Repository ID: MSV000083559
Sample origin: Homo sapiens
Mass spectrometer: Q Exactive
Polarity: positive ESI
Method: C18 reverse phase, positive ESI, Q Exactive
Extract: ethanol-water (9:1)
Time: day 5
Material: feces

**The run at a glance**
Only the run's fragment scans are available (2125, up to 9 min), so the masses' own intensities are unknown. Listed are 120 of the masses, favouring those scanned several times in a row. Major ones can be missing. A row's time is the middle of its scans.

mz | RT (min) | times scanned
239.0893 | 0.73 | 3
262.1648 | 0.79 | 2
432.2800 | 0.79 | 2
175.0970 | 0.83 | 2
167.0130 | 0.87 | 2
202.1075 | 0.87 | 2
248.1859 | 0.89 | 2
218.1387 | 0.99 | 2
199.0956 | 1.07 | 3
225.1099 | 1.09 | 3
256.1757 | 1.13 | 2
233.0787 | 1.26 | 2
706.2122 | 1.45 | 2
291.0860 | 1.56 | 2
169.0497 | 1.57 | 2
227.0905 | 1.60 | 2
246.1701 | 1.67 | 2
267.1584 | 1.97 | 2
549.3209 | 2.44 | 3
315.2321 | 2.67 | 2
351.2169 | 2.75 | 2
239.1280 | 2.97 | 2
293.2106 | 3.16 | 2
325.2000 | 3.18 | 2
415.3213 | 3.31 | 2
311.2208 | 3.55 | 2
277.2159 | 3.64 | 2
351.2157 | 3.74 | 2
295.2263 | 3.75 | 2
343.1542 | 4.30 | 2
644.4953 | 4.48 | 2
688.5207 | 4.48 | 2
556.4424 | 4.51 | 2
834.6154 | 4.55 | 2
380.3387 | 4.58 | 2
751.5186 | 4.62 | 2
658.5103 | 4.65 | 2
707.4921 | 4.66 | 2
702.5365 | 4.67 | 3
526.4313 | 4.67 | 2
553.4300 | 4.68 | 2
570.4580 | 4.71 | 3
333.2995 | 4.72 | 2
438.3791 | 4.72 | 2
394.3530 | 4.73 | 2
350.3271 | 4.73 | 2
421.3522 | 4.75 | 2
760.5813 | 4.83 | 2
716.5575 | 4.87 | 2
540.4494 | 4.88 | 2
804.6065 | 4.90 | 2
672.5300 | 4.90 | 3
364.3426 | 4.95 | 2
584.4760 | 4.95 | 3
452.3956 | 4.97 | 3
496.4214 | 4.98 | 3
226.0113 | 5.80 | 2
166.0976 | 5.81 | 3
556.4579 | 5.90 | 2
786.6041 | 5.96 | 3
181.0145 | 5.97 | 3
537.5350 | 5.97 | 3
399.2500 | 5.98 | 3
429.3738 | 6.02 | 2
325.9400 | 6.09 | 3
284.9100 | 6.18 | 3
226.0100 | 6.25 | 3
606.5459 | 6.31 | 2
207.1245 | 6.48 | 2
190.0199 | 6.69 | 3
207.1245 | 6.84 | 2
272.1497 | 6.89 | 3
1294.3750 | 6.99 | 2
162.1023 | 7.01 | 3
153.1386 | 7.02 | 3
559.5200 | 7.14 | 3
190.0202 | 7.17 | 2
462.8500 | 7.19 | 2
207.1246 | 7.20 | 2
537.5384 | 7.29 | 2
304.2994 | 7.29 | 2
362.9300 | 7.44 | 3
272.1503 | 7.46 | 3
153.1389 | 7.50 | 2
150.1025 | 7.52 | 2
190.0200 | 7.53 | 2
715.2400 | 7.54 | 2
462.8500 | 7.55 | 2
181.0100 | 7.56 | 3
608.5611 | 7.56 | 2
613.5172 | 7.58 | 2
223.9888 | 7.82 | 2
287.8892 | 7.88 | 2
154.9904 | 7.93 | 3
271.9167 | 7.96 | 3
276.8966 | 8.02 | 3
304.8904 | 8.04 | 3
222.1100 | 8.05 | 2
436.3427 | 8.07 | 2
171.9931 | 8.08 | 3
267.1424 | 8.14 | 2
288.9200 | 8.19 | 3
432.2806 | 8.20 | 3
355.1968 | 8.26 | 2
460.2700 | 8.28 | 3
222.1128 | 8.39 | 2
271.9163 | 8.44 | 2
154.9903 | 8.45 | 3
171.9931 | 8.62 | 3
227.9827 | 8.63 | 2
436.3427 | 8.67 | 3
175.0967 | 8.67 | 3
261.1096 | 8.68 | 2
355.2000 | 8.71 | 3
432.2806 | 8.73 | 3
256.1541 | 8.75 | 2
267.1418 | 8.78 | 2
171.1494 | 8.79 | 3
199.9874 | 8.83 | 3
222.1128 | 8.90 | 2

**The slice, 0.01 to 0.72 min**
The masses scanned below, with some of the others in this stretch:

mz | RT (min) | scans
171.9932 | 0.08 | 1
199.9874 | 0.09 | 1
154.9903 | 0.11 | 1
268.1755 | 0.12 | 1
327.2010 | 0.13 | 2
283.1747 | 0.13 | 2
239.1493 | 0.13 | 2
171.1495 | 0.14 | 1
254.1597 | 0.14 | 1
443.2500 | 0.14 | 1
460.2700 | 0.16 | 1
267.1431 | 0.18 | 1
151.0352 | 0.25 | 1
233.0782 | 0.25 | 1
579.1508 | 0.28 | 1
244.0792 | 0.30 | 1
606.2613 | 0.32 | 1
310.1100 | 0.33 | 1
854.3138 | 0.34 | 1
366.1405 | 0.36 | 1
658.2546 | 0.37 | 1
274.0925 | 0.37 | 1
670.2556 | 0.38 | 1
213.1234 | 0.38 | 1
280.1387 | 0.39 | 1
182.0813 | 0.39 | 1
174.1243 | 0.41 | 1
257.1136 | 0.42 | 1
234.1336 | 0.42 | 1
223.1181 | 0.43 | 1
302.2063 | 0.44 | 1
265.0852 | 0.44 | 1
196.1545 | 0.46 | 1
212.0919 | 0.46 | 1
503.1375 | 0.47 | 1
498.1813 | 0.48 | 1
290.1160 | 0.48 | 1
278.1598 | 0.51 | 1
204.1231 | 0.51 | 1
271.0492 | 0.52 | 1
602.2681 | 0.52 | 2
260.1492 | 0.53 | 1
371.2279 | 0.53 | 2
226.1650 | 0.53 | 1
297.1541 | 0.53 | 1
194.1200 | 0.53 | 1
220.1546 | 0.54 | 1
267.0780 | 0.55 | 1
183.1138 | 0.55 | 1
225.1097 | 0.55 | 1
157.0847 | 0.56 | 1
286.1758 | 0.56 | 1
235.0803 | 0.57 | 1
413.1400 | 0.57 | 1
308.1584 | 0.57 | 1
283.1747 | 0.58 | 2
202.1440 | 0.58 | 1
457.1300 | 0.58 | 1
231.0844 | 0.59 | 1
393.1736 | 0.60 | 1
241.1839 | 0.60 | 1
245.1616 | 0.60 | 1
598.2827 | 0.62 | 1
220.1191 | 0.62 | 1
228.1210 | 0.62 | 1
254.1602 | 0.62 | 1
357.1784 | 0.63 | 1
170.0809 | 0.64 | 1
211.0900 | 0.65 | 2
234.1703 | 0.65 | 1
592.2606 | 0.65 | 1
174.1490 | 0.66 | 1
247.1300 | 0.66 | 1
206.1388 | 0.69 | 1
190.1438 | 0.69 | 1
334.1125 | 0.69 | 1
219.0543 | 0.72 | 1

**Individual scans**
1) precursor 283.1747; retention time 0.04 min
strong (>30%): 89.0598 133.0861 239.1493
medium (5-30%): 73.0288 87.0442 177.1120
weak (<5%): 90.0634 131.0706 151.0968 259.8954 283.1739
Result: C12H26O7, seen as [M+H]+. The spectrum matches Hexaethylene glycol, C(COCCO)OCCOCCOCCOCCO (MSI level 2).
Assigned peaks:
- 87.0442 C4H7O2+
- 89.0598 C4H9O2+ (piece *CCOCCO)
- 133.0861 C6H13O3+ (piece *CCOCCOCCO)
- 151.0968 C6H15O4+ (piece *OCCOCCOCCO)
- 177.1120 C8H17O4+ (piece *CCOCCOCCOCCO)
- 239.1493 C10H23O6+ (loss of C2H4O)
- 283.1739 precursor

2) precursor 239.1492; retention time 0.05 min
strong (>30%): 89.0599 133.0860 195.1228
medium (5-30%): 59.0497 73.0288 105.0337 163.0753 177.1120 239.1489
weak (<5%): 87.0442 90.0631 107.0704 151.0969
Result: Composition C10H23O6+; not identified further. Possibly formed in the source. (p = 1.00).
Assigned peaks:
- 59.0497 C3H7O+
- 73.0288 C3H5O2+
- 89.0599 C4H9O2+
- 105.0337 C7H5O+
- 133.0860 C6H13O3+
- 151.0969 C6H15O4+ (loss of C4H8O2)
- 177.1120 C8H17O4+ (loss of C2H6O2)
- 195.1228 C8H19O5+ (loss of C2H4O)
- 239.1489 precursor

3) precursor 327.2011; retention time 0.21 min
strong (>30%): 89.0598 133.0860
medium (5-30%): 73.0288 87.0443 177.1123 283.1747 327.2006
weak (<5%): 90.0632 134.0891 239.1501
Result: Composition C14H31O8+; not identified further. (p = 1.00).
Assigned peaks:
- 73.0288 C3H5O2+
- 87.0443 C4H7O2+
- 89.0598 C4H9O2+
- 133.0860 C6H13O3+
- 177.1123 C8H17O4+
- 283.1747 C12H27O7+ (loss of C2H4O)
- 327.2006 precursor

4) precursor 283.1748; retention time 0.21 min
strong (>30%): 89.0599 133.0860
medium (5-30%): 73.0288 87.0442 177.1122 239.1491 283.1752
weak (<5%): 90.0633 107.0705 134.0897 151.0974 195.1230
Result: Level 2: Hexaethylene glycol | C12H26O7 | [M+H]+ | O(CCO)CCOCCOCCOCCOCCO.
Assigned peaks:
- 87.0442 C4H7O2+
- 89.0599 C4H9O2+ (piece *CCOCCO)
- 133.0860 C6H13O3+ (piece *CCOCCOCCO)
- 151.0974 C6H15O4+ (piece *OCCOCCOCCO)
- 177.1122 C8H17O4+ (piece *CCOCCOCCOCCO)
- 195.1230 C8H19O5+ (piece *OCCOCCOCCOCCO)
- 239.1491 C10H23O6+ (loss of C2H4O)
- 283.1752 precursor

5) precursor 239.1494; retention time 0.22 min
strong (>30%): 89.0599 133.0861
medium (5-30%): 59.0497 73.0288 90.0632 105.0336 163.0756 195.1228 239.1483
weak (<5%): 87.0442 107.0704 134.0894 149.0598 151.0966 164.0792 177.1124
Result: Composition C10H23O6+; not identified further. (p = 1.00). Likely class: Organooxygen compounds. Possibly formed in the source.
Assigned peaks:
- 59.0497 C3H7O+
- 73.0288 C3H5O2+
- 89.0599 C4H9O2+
- 105.0336 C7H5O+
- 133.0861 C6H13O3+
- 177.1124 C8H17O4+ (loss of C2H6O2)
- 195.1228 C8H19O5+ (loss of C2H4O)
- 239.1483 precursor

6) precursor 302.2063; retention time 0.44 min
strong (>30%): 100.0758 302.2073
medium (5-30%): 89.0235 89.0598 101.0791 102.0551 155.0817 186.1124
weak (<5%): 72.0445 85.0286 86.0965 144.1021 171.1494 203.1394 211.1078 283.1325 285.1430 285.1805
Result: C14H28N3O4+; most likely C14H27N3O4 as [M+H]+. No structure assigned. (p = 0.79).
Assigned peaks:
- 89.0235 C3H5O3+
- 100.0758 C5H10NO+
- 102.0551 C4H8NO2+
- 155.0817 C7H11N2O2+
- 171.1494 C9H19N2O+
- 186.1124 C9H16NO3+
- 285.1805 C14H25N2O4+ (loss of NH3)
- 302.2073 precursor

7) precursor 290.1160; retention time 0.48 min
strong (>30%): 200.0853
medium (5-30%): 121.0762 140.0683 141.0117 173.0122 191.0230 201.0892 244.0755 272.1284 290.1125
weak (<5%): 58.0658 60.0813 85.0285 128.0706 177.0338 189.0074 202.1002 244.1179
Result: Mass differences fit C2H6O to 244.0755. Low-mass fragments fit 121.0762 C7H9N2+.

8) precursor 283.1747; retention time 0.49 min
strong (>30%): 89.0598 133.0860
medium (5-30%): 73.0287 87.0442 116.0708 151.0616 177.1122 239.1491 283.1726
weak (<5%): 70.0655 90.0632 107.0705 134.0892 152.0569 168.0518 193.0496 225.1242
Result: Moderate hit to Hexaethylene glycol, OCCOCCOCCOCCOCCOCCO; C12H26O7 as [M+H]+. The formula is firmer than the structure.
Assigned peaks:
- 87.0442 C4H7O2+
- 89.0598 C4H9O2+
- 133.0860 C6H13O3+
- 177.1122 C8H17O4+
- 239.1491 C10H23O6+ (loss of C2H4O)
- 283.1726 precursor

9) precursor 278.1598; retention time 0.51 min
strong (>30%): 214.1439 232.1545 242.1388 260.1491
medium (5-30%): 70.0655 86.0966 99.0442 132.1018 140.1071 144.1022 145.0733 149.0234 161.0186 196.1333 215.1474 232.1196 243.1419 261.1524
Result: C12H24NO6+; most likely C12H23NO6 as [M+H]+. No structure assigned. (p = 0.96).
Assigned peaks:
- 70.0655 C4H8N+
- 86.0966 C5H12N+
- 99.0442 C5H7O2+
- 132.1018 C6H14NO2+
- 140.1071 C8H14NO+
- 144.1022 C7H14NO2+
- 149.0234 C8H5O3+
- 196.1333 C11H18NO2+
- 214.1439 C11H20NO3+ (loss of CH2O2 + H2O)
- 232.1196 C10H18NO5+ (loss of C2H6O)
- 232.1545 C11H22NO4+ (loss of CH2O2)
- 242.1388 C12H20NO4+ (loss of 2 H2O)
- 260.1491 C12H22NO5+ (loss of H2O)

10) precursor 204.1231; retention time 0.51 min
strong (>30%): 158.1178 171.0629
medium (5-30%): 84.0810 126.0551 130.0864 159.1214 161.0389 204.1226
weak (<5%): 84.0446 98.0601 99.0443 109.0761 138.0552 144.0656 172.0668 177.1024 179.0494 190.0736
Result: Composition C9H18NO4+; not identified further. (p = 1.00). Likely class: Carboxylic acids and derivatives.
Assigned peaks:
- 84.0810 C5H10N+
- 126.0551 C6H8NO2+
- 130.0864 C6H12NO2+ (loss of C3H6O2)
- 138.0552 C7H8NO2+
- 144.0656 C6H10NO3+ (loss of C3H8O)
- 158.1178 C8H16NO2+ (loss of CH2O2)
- 204.1226 precursor

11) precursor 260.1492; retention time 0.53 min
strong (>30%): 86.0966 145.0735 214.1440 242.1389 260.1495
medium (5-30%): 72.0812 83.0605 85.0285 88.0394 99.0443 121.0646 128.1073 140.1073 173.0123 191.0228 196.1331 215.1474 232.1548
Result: Elutes with scan 9, and together they fit one molecule, C12H23NO6, as [M+H]+ there and [M+H-H2O]+ here. That would make the ion C12H22NO5+.
Assigned peaks:
- 72.0812 C4H10N+
- 85.0285 C4H5O2+
- 86.0966 C5H12N+
- 88.0394 C3H6NO2+
- 99.0443 C5H7O2+
- 121.0646 C8H9O+
- 128.1073 C7H14NO+
- 140.1073 C8H14NO+
- 196.1331 C11H18NO2+ (loss of CH2O2 + H2O)
- 214.1440 C11H20NO3+ (loss of CH2O2)
- 232.1548 C11H22NO4+ (loss of CO)
- 242.1389 C12H20NO4+ (loss of H2O)
- 260.1495 precursor

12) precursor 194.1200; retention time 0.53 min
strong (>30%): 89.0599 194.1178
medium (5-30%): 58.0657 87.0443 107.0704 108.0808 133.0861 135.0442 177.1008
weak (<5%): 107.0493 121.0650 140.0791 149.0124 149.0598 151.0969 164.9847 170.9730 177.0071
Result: Composition C11H16NO2+; not identified further. (p = 0.91).
Assigned peaks:
- 58.0657 C3H8N+
- 87.0443 C4H7O2+
- 108.0808 C7H10N+ (loss of C4H6O2)
- 121.0650 C8H9O+ (loss of C3H7NO)
- 135.0442 C8H7O2+ (loss of C3H9N)
- 194.1178 precursor

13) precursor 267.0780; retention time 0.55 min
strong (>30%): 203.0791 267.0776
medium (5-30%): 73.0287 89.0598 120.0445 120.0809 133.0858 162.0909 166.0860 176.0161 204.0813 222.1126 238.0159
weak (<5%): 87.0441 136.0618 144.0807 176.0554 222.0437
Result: C10H16N2NaO3S+; most likely C10H16N2O3S as [M+Na]+. No structure assigned. A better scan would help confirm this. (p = 0.87).
Assigned peaks:
- 73.0287 C3H5O2+
- 87.0441 C4H7O2+
- 89.0598 C4H9O2+
- 120.0445 C7H6NO+
- 120.0809 C8H10N+
- 133.0858 C6H13O3+
- 144.0807 C10H10N+
- 162.0909 C10H12NO+
- 166.0860 C9H12NO2+
- 176.0161 C9H6NOS+
- 203.0791 C9H12N2NaO2+ (loss of CH4OS)
- 267.0776 precursor
Chance of each structure for C10H16N2O3S [M+Na]+:
- Cyclo(L-Pro-OMet), C[S+]([O-])CCC1NC(=O)C2CCCN2C1=O 0.28
- none of these 0.72

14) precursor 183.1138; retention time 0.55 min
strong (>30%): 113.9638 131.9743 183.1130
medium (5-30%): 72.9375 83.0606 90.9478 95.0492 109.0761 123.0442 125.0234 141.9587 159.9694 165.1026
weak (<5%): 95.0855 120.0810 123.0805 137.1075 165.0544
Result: Ion formula probably C9H15N2O2+. The call may need more than this one scan. Much of the strong signal is not assigned to this ion.

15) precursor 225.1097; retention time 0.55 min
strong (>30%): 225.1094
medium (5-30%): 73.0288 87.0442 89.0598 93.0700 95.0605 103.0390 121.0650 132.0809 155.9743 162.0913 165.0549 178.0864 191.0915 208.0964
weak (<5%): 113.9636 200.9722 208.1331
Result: Low-mass fragments fit 132.0809 C9H10N+, 103.0390 C4H7O3+, 95.0605 C5H7N2+, 89.0598 C4H9O2+, 87.0442 C4H7O2+, 73.0288 C3H5O2+. Often a marker: 89.0598 (polyethylene glycol unit); isomers are possible.

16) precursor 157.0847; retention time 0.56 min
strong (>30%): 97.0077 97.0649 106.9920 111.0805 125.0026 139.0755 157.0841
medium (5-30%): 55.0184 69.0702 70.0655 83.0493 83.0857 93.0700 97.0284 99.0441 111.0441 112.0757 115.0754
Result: Low-mass fragments fit 93.0700 C7H9+, 83.0857 C6H11+, 69.0702 C5H9+, 55.0184 C3H3O+.

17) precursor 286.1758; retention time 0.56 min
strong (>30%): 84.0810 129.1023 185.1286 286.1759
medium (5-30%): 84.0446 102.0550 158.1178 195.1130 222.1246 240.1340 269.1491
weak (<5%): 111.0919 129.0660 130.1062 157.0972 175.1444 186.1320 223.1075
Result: C13H24N3O4+; most likely C13H23N3O4 as [M+H]+. No structure assigned. A better scan would help confirm this. (p = 0.82).
Assigned peaks:
- 84.0446 C4H6NO+
- 84.0810 C5H10N+
- 102.0550 C4H8NO2+
- 111.0919 C6H11N2+
- 129.0660 C5H9N2O2+
- 129.1023 C6H13N2O+
- 157.0972 C7H13N2O2+
- 158.1178 C8H16NO2+
- 175.1444 C8H19N2O2+
- 185.1286 C9H17N2O2+
- 195.1130 C10H15N2O2+ (loss of C3H9NO2)
- 222.1246 C11H16N3O2+
- 223.1075 C11H15N2O3+
- 240.1340 C11H18N3O3+ (loss of C2H6O)
- 269.1491 C13H21N2O4+ (loss of NH3)
- 286.1759 precursor
Chance of each structure for C13H23N3O4 [M+H]+:
- Ala-Val-Pro, CC(N)C(=O)NC(C(=O)N1CCCC1C(=O)O)C(C)C 0.42
- Val-Ala-Pro, CC(NC(=O)C(N)C(C)C)C(=O)N1CCCC1C(=O)O 0.03
- CC(C)CC(N)C(=O)NCC(=O)N1CCCC1C(=O)O 0.03
- none of these 0.52

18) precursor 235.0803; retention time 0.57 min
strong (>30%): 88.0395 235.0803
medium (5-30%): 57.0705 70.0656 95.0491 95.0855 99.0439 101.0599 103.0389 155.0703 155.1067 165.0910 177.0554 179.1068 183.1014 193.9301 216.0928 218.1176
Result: Mass differences fit C5H8O4 to 103.0389. Low-mass fragments fit 103.0389 C4H7O3+, 95.0855 C7H11+, 88.0395 C3H6NO2+, 70.0656 C4H8N+, 57.0705 C4H9+.

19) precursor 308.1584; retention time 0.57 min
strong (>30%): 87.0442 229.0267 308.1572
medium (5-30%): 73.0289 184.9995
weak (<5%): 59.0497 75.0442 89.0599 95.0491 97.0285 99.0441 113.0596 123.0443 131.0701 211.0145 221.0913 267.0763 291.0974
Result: Elutes with scan 17, and the two masses fit one molecule, C13H23N3O4, as [M+H]+ there and [M+Na]+ here. That would make the ion C13H23N3NaO4+.
Assigned peaks:
- 59.0497 C3H7O+
- 73.0289 C3H5O2+
- 75.0442 C3H7O2+
- 87.0442 C4H7O2+
- 89.0599 C4H9O2+
- 95.0491 C6H7O+
- 97.0285 C5H5O2+
- 99.0441 C5H7O2+
- 113.0596 C6H9O2+
- 123.0443 C7H7O2+
- 131.0701 C6H11O3+
- 308.1572 precursor

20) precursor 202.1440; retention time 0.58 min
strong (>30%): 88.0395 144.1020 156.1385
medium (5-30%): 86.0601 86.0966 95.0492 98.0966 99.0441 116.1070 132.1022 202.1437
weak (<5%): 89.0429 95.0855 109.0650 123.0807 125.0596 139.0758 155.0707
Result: C10H20NO3+; most likely C10H19NO3 as [M+H]+. No structure assigned. (p = 0.98). Likely class: Carboxylic acids and derivatives.
Assigned peaks:
- 86.0601 C4H8NO+
- 86.0966 C5H12N+
- 88.0395 C3H6NO2+
- 95.0492 C6H7O+
- 98.0966 C6H12N+
- 99.0441 C5H7O2+
- 109.0650 C7H9O+
- 116.1070 C6H14NO+ (loss of C4H6O2)
- 125.0596 C7H9O2+
- 132.1022 C6H14NO2+ (loss of C4H6O)
- 139.0758 C8H11O2+
- 144.1020 C7H14NO2+ (loss of C3H6O)
- 156.1385 C9H18NO+ (loss of CH2O2)
- 202.1437 precursor
Chance of each structure for C10H19NO3 [M+H]+:
- CC(=O)CCNC(CC(C)C)C(=O)O (in silico) 0.19
- N-(5-Methyl-3-oxohexyl)alanine, CC(C)CC(=O)CCNC(C)C(=O)O 0.04
- none of these 0.77

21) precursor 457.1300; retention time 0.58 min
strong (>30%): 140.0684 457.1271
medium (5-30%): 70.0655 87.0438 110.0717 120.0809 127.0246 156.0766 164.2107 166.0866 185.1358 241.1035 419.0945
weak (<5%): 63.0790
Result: Low-mass fragments fit 120.0809 C8H10N+, 87.0438 C4H7O2+, 70.0655 C4H8N+. Often a marker: 120.0809 (phenylalanine immonium); isomers are possible.

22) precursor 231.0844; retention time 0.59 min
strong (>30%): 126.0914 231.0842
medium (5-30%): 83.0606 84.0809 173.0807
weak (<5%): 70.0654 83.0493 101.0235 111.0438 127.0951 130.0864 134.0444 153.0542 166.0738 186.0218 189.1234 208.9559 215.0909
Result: Low-mass fragments fit 84.0809 C5H10N+, 83.0606 C4H7N2+, 70.0654 C4H8N+. Often a marker: 84.0809 (lysine or pipecolate immonium); isomers are possible.

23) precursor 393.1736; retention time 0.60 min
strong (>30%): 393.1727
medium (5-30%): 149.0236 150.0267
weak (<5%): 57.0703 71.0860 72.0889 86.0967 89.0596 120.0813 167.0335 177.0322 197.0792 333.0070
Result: Low-mass fragments fit 71.0860 C5H11+, 57.0703 C4H9+.

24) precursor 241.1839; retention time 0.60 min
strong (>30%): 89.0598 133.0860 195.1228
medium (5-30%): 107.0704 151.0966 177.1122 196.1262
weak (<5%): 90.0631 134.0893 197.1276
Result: Likely 3,6,9,12-Tetraoxatetradecan-1-ol, CCOCCOCCOCCOCCO (C10H22O5, [M+NH4]+). What was isolated is the M+1 isotope of that ion. (p = 0.72)

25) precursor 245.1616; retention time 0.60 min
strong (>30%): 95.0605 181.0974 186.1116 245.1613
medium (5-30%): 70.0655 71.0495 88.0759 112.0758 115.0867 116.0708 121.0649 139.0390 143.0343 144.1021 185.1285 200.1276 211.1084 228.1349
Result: C10H21N4O3+; most likely C10H20N4O3 as [M+H]+. No structure assigned. (p = 0.86).
Assigned peaks:
- 70.0655 C4H8N+
- 71.0495 C4H7O+
- 88.0759 C4H10NO+
- 95.0605 C5H7N2+
- 112.0758 C6H10NO+
- 115.0867 C5H11N2O+
- 116.0708 C5H10NO2+
- 121.0649 C8H9O+
- 144.1021 C7H14NO2+
- 181.0974 C9H13N2O2+
- 185.1285 C9H17N2O2+ (loss of CH4N2O)
- 186.1116 C9H16NO3+ (loss of CH5N3)
- 228.1349 C10H18N3O3+ (loss of NH3)
- 245.1613 precursor
Chance of each structure for C10H20N4O3 [M+H]+:
- CCOC(=O)C(CCCN=C(N)N)NC(C)=O 0.15
- none of these 0.85

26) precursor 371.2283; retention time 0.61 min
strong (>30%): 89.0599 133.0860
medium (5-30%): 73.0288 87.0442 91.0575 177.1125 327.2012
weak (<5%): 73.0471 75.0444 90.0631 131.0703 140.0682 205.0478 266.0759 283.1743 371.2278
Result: Likely Octaethylene glycol, OCCOCCOCCOCCOCCOCCOCCOCCO (C16H34O9, [M+H]+). (p = 0.90).
Assigned peaks:
- 73.0288 C3H5O2+
- 87.0442 C4H7O2+
- 89.0599 C4H9O2+ (piece *CCOCCO)
- 131.0703 C6H11O3+
- 133.0860 C6H13O3+ (piece *CCOCCOCCO)
- 177.1125 C8H17O4+ (piece *CCOCCOCCOCCO)
- 327.2012 C14H31O8+ (loss of C2H4O)
- 371.2278 precursor
Chance of each structure for C16H34O9 [M+H]+:
- Octaethylene glycol, OCCOCCOCCOCCOCCOCCOCCOCCO 0.90
- none of these 0.10

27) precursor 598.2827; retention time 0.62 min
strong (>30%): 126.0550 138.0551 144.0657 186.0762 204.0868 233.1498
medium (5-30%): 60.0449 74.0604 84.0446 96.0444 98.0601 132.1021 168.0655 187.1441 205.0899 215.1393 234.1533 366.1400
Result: C24H44N3O14+; most likely C24H43N3O14 as [M+H]+. No structure assigned. (p = 1.00).
Assigned peaks:
- 60.0449 C2H6NO+
- 74.0604 C3H8NO+
- 84.0446 C4H6NO+
- 96.0444 C5H6NO+
- 98.0601 C5H8NO+
- 126.0550 C6H8NO2+
- 132.1021 C6H14NO2+
- 138.0551 C7H8NO2+
- 144.0657 C6H10NO3+
- 168.0655 C8H10NO3+
- 186.0762 C8H12NO4+
- 187.1441 C9H19N2O2+
- 204.0868 C8H14NO5+
- 215.1393 C10H19N2O3+
- 233.1498 C10H21N2O4+
- 366.1400 C14H24NO10+
Chance of each structure for C24H43N3O14 [M+H]+:
- CCC(C)C(NC(=O)C(N)C(C)OC1OC(CO)C(O)C(OC2OC(CO)C(O)C(O)C2O)C1NC(C)=O)C(=O)O (in silico) 0.08
- CC(=O)NC1C(OC(C)C(N)C(=O)NC(CC(C)C)C(=O)O)OC(CO)C(O)C1OC1OC(CO)C(O)C(O)C1O (in silico) 0.04
- none of these 0.88

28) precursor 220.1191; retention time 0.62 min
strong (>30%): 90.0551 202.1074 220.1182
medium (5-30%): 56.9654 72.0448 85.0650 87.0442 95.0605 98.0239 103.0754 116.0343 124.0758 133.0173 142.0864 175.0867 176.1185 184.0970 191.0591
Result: Tentative: pantothenic acid (C9H17NO5, [M+H]+), CC(C)(CO)C(O)C(=O)NCCC(=O)O, or a close isomer.
Assigned peaks:
- 72.0448 C3H6NO+
- 85.0650 C5H9O+
- 90.0551 C3H8NO2+
- 98.0239 C4H4NO2+
- 103.0754 C5H11O2+
- 116.0343 C4H6NO3+
- 124.0758 C7H10NO+
- 142.0864 C7H12NO2+ (loss of C2H6O3)
- 184.0970 C9H14NO3+ (loss of 2 H2O)
- 202.1074 C9H16NO4+ (loss of H2O)
- 220.1182 precursor

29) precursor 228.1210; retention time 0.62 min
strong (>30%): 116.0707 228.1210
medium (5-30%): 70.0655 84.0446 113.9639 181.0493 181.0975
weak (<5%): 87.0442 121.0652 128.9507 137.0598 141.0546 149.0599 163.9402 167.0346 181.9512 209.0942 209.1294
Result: Ion formula probably C9H19NNaO4+. A better scan would help confirm this. (p = 0.71).
Assigned peaks:
- 70.0655 C4H8N+
- 84.0446 C4H6NO+
- 87.0442 C4H7O2+
- 116.0707 C5H10NO2+
- 121.0652 C8H9O+
- 137.0598 C8H9O2+
- 141.0546 C7H9O3+
- 228.1210 precursor

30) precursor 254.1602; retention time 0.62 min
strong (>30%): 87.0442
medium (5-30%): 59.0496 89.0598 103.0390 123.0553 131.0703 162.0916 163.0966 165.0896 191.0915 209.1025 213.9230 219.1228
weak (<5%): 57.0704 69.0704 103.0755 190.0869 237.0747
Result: C10H24NO6+; most likely C10H20O6 as [M+NH4]+. No structure assigned. (p = 0.95).
Assigned peaks:
- 59.0496 C3H7O+
- 87.0442 C4H7O2+
- 89.0598 C4H9O2+
- 103.0390 C4H7O3+
- 131.0703 C6H11O3+
- 163.0966 C7H15O4+ (loss of C3H9NO2)
- 191.0915 C8H15O5+
- 209.1025 C8H17O6+ (loss of C2H7N)
- 219.1228 C10H19O5+ (loss of H2O + NH3)

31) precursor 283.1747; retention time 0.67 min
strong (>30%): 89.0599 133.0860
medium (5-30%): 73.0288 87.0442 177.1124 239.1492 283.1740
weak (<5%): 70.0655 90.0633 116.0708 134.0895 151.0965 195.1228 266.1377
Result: Putatively Hexaethylene glycol (C12H26O7, [M+H]+): OCCOCCOCCOCCOCCOCCO.
Assigned peaks:
- 87.0442 C4H7O2+
- 89.0599 C4H9O2+ (piece *CCOCCO)
- 133.0860 C6H13O3+ (piece *CCOCCOCCO)
- 151.0965 C6H15O4+ (piece *OCCOCCOCCO)
- 177.1124 C8H17O4+ (piece *CCOCCOCCOCCO)
- 195.1228 C8H19O5+ (piece *OCCOCCOCCOCCO)
- 239.1492 C10H23O6+ (loss of C2H4O)
- 283.1740 precursor

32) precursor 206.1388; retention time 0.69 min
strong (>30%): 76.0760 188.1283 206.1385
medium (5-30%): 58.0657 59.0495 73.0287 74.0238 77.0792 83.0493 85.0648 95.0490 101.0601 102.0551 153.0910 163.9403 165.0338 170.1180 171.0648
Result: Tentative: Dexpanthenol (C9H19NO4, [M+H]+), CC(C)(CO)C(O)C(=O)NCCCO, or a close isomer.
Assigned peaks:
- 58.0657 C3H8N+
- 59.0495 C3H7O+
- 74.0238 C2H4NO2+
- 76.0760 C3H10NO+
- 83.0493 C5H7O+
- 85.0648 C5H9O+
- 95.0490 C6H7O+
- 102.0551 C4H8NO2+
- 170.1180 C9H16NO2+ (loss of 2 H2O)
- 188.1283 C9H18NO3+ (loss of H2O)
- 206.1385 precursor

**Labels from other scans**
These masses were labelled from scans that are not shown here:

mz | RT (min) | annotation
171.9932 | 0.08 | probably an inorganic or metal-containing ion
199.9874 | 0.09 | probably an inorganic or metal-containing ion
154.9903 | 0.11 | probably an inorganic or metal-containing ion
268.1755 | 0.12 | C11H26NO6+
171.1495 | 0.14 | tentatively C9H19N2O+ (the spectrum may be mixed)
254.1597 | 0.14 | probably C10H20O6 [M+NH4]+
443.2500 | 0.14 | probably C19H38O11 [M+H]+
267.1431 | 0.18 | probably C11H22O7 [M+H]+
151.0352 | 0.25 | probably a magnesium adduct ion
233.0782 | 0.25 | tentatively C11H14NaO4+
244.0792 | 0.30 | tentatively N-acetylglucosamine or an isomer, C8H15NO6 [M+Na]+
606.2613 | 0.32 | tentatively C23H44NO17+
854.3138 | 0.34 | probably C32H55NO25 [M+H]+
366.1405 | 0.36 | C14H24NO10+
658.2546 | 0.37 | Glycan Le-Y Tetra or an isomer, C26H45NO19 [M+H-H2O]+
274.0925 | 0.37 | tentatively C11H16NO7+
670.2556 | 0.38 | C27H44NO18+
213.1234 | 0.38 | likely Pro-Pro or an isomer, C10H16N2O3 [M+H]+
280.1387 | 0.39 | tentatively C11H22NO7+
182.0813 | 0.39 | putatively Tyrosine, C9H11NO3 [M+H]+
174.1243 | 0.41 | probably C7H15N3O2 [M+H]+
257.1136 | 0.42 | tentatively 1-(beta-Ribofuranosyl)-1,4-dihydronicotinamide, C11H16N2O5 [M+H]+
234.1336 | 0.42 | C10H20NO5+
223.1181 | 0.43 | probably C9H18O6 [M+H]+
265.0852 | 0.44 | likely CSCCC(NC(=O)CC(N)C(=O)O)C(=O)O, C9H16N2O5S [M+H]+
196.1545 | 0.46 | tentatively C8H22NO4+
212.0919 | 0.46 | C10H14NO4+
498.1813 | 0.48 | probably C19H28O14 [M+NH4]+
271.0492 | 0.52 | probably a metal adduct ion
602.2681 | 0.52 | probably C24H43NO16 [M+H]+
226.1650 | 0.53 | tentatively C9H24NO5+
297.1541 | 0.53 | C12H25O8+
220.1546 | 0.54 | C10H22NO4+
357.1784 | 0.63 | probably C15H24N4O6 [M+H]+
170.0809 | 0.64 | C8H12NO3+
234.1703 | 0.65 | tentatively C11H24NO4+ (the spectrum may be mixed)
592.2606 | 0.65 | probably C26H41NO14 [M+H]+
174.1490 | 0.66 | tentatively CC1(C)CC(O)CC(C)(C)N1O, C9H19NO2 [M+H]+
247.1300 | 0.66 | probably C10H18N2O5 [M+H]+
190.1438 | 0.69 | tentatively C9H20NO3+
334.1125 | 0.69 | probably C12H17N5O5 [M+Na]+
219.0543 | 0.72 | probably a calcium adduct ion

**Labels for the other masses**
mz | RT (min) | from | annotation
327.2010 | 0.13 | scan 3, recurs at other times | C14H31O8+ (perhaps background, or a peak's tail)
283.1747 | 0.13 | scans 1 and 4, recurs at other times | putatively Hexaethylene glycol, C12H26O7 [M+H]+, usually a lab contaminant (perhaps background, or a peak's tail)
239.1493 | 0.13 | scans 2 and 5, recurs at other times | C10H23O6+ (perhaps background, or a peak's tail)
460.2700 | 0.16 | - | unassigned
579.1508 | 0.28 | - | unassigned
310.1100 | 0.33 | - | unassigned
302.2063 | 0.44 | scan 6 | probably C14H27N3O4 [M+H]+
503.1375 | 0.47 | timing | probably [M+Na]+ of the molecule that gives 498.1813 (C19H28O14)
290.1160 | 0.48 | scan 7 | unassigned
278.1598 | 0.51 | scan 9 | probably C12H23NO6 [M+H]+
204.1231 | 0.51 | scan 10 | C9H18NO4+
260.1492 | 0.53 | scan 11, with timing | probably [M+H-H2O]+ of the molecule that gives 278.1598 (C12H23NO6)
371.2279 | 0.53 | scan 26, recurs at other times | likely Octaethylene glycol, C16H34O9 [M+H]+, usually a lab contaminant (perhaps background, or a peak's tail)
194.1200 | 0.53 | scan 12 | C11H16NO2+
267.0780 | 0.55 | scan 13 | probably C10H16N2O3S [M+Na]+
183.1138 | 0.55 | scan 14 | tentatively C9H15N2O2+ (the spectrum may be mixed)
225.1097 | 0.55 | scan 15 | unassigned
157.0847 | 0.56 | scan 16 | unassigned
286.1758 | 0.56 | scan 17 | probably C13H23N3O4 [M+H]+
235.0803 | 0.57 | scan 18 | unassigned
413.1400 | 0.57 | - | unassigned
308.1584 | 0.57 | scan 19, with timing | probably [M+Na]+ of the molecule that gives 286.1758 (C13H23N3O4)
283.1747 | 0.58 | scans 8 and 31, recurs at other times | putatively Hexaethylene glycol, C12H26O7 [M+H]+, usually a lab contaminant (perhaps background, or a peak's tail)
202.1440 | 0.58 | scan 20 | probably C10H19NO3 [M+H]+
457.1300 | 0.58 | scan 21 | unassigned
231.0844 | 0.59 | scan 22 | unassigned
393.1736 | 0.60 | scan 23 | unassigned
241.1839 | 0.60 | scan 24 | perhaps an isotope peak of C10H26NO5+
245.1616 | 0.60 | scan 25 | probably C10H20N4O3 [M+H]+
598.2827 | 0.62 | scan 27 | probably C24H43N3O14 [M+H]+
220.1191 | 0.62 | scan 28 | tentatively pantothenic acid or an isomer, C9H17NO5 [M+H]+
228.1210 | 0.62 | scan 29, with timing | probably [M+Na]+ of the molecule that gives 206.1388 (tentatively Dexpanthenol or an isomer)
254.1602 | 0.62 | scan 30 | probably C10H20O6 [M+NH4]+
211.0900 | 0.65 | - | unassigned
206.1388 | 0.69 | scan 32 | tentatively Dexpanthenol or an isomer, C9H19NO4 [M+H]+

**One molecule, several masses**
- At 0.48 min, 2 masses probably come from one molecule, C19H28O14: 498.1813 [M+NH4]+ and 503.1375 [M+Na]+.
- At 0.51 min, 2 masses probably come from one molecule, C12H23NO6: 278.1598 [M+H]+ and 260.1492 [M+H-H2O]+.
- At 0.56 min, 2 masses probably come from one molecule, C13H23N3O4: 286.1758 [M+H]+ and 308.1584 [M+Na]+.
- At 0.69 min, 2 masses probably come from one molecule, tentatively Dexpanthenol or an isomer (C9H19NO4): 206.1388 [M+H]+ and 228.1210 [M+Na]+.